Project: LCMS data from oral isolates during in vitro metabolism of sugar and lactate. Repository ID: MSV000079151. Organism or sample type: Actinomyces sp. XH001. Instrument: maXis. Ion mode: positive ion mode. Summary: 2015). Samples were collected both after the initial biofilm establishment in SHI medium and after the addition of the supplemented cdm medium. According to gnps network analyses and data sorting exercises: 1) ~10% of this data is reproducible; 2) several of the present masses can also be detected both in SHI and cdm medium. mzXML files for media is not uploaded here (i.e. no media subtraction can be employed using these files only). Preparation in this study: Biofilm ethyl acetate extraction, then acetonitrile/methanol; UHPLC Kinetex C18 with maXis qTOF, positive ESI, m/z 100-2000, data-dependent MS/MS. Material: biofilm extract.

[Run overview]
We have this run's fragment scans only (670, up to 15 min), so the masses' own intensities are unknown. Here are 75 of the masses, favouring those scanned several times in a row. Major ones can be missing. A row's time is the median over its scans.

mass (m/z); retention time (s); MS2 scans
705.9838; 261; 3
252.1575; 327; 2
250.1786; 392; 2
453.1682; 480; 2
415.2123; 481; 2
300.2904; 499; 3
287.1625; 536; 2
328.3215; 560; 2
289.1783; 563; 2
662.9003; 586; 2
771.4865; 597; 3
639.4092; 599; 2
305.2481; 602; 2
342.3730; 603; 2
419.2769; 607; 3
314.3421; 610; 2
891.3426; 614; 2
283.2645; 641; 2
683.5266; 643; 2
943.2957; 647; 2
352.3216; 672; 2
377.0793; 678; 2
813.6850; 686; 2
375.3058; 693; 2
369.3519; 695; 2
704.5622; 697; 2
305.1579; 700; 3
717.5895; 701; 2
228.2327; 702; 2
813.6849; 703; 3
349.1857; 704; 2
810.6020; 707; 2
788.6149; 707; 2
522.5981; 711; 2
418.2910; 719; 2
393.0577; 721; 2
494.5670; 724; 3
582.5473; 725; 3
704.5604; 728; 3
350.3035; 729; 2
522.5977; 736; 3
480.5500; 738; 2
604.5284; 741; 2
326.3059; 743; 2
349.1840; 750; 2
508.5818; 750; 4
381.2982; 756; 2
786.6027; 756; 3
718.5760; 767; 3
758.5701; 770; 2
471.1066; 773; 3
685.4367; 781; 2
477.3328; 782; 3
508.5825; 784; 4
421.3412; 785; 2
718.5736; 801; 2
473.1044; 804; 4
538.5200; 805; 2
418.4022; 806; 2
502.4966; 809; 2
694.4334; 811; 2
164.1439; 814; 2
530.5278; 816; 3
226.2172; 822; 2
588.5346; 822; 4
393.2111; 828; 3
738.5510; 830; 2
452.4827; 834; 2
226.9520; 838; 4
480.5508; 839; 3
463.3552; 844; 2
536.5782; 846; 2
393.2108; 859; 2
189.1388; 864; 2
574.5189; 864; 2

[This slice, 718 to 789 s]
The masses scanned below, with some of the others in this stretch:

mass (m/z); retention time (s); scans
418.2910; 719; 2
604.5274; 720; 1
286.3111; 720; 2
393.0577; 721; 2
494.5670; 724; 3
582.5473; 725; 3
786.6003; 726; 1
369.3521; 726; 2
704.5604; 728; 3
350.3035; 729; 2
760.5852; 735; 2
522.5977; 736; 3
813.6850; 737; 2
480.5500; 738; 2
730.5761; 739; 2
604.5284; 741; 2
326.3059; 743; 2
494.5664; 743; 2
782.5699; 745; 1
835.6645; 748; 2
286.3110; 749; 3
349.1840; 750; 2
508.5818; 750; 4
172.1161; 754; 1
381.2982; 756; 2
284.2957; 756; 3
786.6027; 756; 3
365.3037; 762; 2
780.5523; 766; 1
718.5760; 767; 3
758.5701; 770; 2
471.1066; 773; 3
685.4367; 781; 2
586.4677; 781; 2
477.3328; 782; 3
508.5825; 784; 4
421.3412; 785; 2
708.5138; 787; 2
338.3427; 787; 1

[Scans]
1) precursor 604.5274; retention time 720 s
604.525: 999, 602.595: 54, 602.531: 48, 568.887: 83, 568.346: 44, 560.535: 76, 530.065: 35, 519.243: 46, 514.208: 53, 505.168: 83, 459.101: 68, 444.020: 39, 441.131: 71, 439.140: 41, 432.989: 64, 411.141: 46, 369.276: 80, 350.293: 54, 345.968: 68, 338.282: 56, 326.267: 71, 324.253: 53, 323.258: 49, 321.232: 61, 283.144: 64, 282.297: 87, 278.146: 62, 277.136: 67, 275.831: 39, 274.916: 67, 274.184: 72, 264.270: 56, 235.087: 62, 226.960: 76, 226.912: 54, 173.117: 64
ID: Best ion formula, uncertain: C36H71NNaO4+. This ion alone may not settle the call.

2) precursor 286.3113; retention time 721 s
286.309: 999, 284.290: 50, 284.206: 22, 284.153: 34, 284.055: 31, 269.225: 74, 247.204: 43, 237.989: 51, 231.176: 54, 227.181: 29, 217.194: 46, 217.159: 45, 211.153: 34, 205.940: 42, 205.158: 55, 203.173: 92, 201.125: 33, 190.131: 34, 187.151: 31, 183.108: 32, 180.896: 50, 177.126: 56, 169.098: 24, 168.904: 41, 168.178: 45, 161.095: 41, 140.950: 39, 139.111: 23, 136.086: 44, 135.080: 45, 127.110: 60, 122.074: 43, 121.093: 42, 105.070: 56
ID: Best ion formula, uncertain: C18H40NO+. This scan alone may not settle the call.

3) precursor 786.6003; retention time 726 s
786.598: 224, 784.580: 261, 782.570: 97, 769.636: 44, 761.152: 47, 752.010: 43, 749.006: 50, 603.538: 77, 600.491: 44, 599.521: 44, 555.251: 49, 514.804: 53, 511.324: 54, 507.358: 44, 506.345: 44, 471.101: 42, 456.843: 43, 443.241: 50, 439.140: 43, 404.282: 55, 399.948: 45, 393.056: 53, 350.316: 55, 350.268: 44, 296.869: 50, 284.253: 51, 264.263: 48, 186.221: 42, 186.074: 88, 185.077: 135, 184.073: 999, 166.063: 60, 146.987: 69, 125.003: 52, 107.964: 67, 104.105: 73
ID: Best ion formula, uncertain: C44H85NO8P+. Estimated probability 0.88.
Annotated peaks:
  m/z 104.105 C5H14NO+
  m/z 184.073 C5H15NO4P+
  m/z 186.074 C8H12NO4+
  m/z 186.221 C12H28N+
  m/z 350.268 C21H36NO3+
  m/z 404.282 C24H38NO4+
  m/z 603.538 C39H71O4+
  m/z 786.598 C44H85NO8P+ precursor

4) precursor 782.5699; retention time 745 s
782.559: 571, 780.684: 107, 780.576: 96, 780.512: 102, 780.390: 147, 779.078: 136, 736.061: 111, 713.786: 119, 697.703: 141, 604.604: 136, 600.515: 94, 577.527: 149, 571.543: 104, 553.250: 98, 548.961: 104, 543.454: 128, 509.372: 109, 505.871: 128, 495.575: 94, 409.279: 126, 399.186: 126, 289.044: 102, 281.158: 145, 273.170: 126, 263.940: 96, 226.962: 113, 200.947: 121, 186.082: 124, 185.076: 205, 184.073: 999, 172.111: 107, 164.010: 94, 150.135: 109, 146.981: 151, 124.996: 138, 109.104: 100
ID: Probably PC 36:4, C44H80NO8P, as [M+H]+. Estimated probability 0.74.
Annotated peaks:
  m/z 164.010 C4H7NO4P+
  m/z 172.111 C12H14N+
  m/z 273.170 C14H25O5+
  m/z 289.044 C11H14O7P+
  m/z 509.372 C30H54O4P+
  m/z 571.543 C39H71O2+
  m/z 604.604 C40H78NO2+
  m/z 782.559 C44H81NO8P+ precursor

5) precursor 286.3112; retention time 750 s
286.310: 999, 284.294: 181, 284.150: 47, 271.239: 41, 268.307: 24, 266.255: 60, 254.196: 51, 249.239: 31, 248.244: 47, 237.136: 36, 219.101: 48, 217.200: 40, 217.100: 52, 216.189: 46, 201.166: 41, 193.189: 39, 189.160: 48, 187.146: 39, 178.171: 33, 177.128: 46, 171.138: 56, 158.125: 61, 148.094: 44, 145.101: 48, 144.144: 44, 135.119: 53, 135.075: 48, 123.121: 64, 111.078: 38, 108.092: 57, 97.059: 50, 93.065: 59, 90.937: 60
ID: Best ion formula, uncertain: C18H40NO+. This scan alone may not settle the call.

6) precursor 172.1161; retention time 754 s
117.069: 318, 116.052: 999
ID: Likely formula C9H17NS ([M+H]+, ion C9H18NS+). This scan alone may not settle the call. Estimated probability 0.81.
Annotated peaks:
  m/z 116.052 C5H10NS+
Structure candidates for C9H17NS [M+H]+, most likely first:
  CC1=NC(CC(C)C)SC1C 0.33
  CCC(C)C1N=C(C)C(C)S1 0.03
  none of these 0.64

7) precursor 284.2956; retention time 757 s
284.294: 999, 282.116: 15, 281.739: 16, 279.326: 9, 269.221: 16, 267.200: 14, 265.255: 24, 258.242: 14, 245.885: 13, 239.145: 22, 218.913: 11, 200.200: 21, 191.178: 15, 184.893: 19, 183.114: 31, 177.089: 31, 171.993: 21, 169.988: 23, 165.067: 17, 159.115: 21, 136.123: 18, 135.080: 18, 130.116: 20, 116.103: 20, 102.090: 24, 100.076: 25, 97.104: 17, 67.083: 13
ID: Best ion formula, uncertain: C18H38NO+.

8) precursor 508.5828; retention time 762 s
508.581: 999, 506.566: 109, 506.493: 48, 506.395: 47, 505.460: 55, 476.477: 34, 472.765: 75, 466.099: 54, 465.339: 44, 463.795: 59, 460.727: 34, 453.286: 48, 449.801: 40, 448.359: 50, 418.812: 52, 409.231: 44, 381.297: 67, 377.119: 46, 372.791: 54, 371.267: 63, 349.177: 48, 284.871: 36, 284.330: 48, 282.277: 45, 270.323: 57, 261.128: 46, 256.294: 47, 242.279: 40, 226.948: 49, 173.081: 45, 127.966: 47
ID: Best ion formula, uncertain: C35H74N+.

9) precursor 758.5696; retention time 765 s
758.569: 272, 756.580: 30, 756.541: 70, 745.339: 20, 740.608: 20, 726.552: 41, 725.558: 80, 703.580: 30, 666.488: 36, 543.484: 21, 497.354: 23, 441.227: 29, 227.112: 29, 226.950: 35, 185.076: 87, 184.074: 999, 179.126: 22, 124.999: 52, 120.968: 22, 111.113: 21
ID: Level 3: PC 34:2 | C42H80NO8P | [M+H]+.
Annotated peaks:
  m/z 124.999 C2H6O4P+
  m/z 758.569 C42H81NO8P+ precursor

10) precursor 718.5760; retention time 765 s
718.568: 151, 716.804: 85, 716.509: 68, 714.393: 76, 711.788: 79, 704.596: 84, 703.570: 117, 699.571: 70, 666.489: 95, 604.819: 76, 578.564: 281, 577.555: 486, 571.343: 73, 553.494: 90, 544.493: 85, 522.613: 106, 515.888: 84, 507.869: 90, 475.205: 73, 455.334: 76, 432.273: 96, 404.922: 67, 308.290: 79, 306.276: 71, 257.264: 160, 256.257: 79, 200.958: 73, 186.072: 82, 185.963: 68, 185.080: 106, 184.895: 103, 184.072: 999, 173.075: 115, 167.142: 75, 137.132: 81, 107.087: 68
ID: Best ion formula, uncertain: C40H81NO7P+. Estimated probability 0.74. Likely class: Glycerophospholipids.
Annotated peaks:
  m/z 107.087 C8H11+
  m/z 137.132 C10H17+
  m/z 167.142 C11H19O+
  m/z 184.072 C5H15NO4P+
  m/z 185.080 C9H13O4+
  m/z 306.276 C20H36NO+
  m/z 577.555 C38H73O3+
  m/z 718.568 C40H81NO7P+ precursor

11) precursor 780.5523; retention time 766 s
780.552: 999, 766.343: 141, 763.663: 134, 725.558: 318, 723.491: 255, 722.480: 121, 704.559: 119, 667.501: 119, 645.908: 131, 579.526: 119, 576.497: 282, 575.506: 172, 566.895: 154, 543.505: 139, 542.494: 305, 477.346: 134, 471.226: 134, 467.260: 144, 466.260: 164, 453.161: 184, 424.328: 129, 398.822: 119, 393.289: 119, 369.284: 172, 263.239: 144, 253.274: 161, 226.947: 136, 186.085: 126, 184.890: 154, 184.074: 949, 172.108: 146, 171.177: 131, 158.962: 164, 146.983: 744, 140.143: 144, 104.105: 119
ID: Appears at about the same time as scan 9, and together they fit one molecule, C42H80NO8P, as [M+H]+ there and [M+Na]+ here. The ion is then C42H80NNaO8P+.
Annotated peaks:
  m/z 104.105 C5H14NO+
  m/z 140.143 C9H18N+
  m/z 172.108 C10H15NNa+
  m/z 263.239 C18H31O+
  m/z 466.260 C21H41NO8P+
  m/z 722.480 C38H70NNaO8P+
  m/z 723.491 C39H73NaO8P+
  m/z 780.552 C42H80NNaO8P+ precursor

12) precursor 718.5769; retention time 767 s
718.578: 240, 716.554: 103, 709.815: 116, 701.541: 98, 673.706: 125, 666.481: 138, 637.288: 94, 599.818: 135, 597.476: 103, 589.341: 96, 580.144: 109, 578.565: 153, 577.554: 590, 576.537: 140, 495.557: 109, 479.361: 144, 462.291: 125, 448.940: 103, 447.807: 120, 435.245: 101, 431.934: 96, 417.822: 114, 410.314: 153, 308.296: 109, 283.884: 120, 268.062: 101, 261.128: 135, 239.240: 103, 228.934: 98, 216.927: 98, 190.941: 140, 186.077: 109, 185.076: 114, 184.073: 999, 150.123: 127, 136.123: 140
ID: Best ion formula, uncertain: C40H81NO7P+. Estimated probability 0.57. Likely class: Glycerophospholipids.
Annotated peaks:
  m/z 184.073 C5H15NO4P+
  m/z 308.296 C20H38NO+
  m/z 435.245 C21H40O7P+
  m/z 462.291 C23H45NO6P+
  m/z 576.537 C37H70NO3+
  m/z 577.554 C38H73O3+
  m/z 701.541 C40H78O7P+
  m/z 718.578 C40H81NO7P+ precursor

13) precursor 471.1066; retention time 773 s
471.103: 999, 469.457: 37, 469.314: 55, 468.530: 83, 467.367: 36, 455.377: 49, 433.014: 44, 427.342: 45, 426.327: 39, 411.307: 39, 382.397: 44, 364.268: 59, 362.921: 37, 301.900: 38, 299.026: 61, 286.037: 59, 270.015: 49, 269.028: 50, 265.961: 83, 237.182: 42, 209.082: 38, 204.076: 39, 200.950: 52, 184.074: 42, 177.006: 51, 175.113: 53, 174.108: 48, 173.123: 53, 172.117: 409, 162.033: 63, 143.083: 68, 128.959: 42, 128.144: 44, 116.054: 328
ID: Ranked ion formulas (unconfirmed): C19H23N2O10S+ 0.08. Fragments with one fitting formula: 128.144 C8H18N+.

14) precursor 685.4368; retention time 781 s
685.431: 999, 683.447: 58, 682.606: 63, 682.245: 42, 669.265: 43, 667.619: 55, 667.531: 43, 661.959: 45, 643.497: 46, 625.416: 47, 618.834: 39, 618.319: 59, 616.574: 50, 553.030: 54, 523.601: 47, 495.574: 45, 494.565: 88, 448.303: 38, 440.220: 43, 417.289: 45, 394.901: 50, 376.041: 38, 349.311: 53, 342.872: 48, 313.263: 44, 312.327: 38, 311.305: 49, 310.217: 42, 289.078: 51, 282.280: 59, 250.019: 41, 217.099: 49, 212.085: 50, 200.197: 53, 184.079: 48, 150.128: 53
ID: Best ion formula, uncertain: C42H63NaO4P+. This ion alone may not settle the call.

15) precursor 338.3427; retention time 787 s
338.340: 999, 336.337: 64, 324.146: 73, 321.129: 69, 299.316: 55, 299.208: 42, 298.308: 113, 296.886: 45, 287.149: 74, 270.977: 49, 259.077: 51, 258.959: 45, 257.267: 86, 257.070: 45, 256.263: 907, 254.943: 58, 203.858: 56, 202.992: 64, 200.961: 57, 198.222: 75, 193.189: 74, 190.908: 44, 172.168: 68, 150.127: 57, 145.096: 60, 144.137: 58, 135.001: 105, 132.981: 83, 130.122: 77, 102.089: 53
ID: Composition C22H44NO+; not identified further. Estimated probability 0.91.
Annotated peaks:
  m/z 130.122 C7H16NO+
  m/z 144.137 C8H18NO+
  m/z 150.127 C10H16N+
  m/z 172.168 C10H22NO+
  m/z 198.222 C13H28N+
  m/z 256.263 C16H34NO+
  m/z 298.308 C19H40NO+
  m/z 338.340 C22H44NO+ precursor

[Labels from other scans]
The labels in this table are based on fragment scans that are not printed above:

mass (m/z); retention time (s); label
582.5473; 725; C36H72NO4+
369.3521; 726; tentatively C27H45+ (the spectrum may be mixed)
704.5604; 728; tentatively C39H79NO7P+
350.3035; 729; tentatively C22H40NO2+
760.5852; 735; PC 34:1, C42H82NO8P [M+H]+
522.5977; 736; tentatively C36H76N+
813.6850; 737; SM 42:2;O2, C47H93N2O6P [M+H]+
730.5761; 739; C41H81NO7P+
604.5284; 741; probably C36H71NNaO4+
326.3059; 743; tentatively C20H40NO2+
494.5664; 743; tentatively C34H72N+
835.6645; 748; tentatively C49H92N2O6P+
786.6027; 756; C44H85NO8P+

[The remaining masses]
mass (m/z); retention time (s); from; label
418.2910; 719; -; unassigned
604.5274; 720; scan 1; tentatively C36H71NNaO4+
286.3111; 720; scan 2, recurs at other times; tentatively C18H40NO+ (perhaps background, or a peak's tail)
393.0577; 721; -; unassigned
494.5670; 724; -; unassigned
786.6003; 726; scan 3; tentatively C44H85NO8P+
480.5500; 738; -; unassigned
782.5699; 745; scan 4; likely PC 36:4, C44H80NO8P [M+H]+
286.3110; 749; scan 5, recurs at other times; tentatively C18H40NO+ (perhaps background, or a peak's tail)
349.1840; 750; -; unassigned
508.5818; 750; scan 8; tentatively C35H74N+
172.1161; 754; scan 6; probably C9H17NS [M+H]+
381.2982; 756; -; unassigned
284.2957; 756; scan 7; tentatively C18H38NO+
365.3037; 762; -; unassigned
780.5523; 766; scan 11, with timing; probably [M+Na]+ of the molecule that gives 758.5701 (PC 34:2)
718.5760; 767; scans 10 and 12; tentatively C40H81NO7P+
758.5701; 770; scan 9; PC 34:2, C42H80NO8P [M+H]+
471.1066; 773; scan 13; unassigned
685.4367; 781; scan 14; tentatively C42H63NaO4P+
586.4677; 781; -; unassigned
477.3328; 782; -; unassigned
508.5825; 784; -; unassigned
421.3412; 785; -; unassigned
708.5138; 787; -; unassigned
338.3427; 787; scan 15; C22H44NO+

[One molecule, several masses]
- At 770 s, 2 masses probably come from one molecule, PC 34:2 (C42H80NO8P): 758.5701 [M+H]+ and 780.5523 [M+Na]+.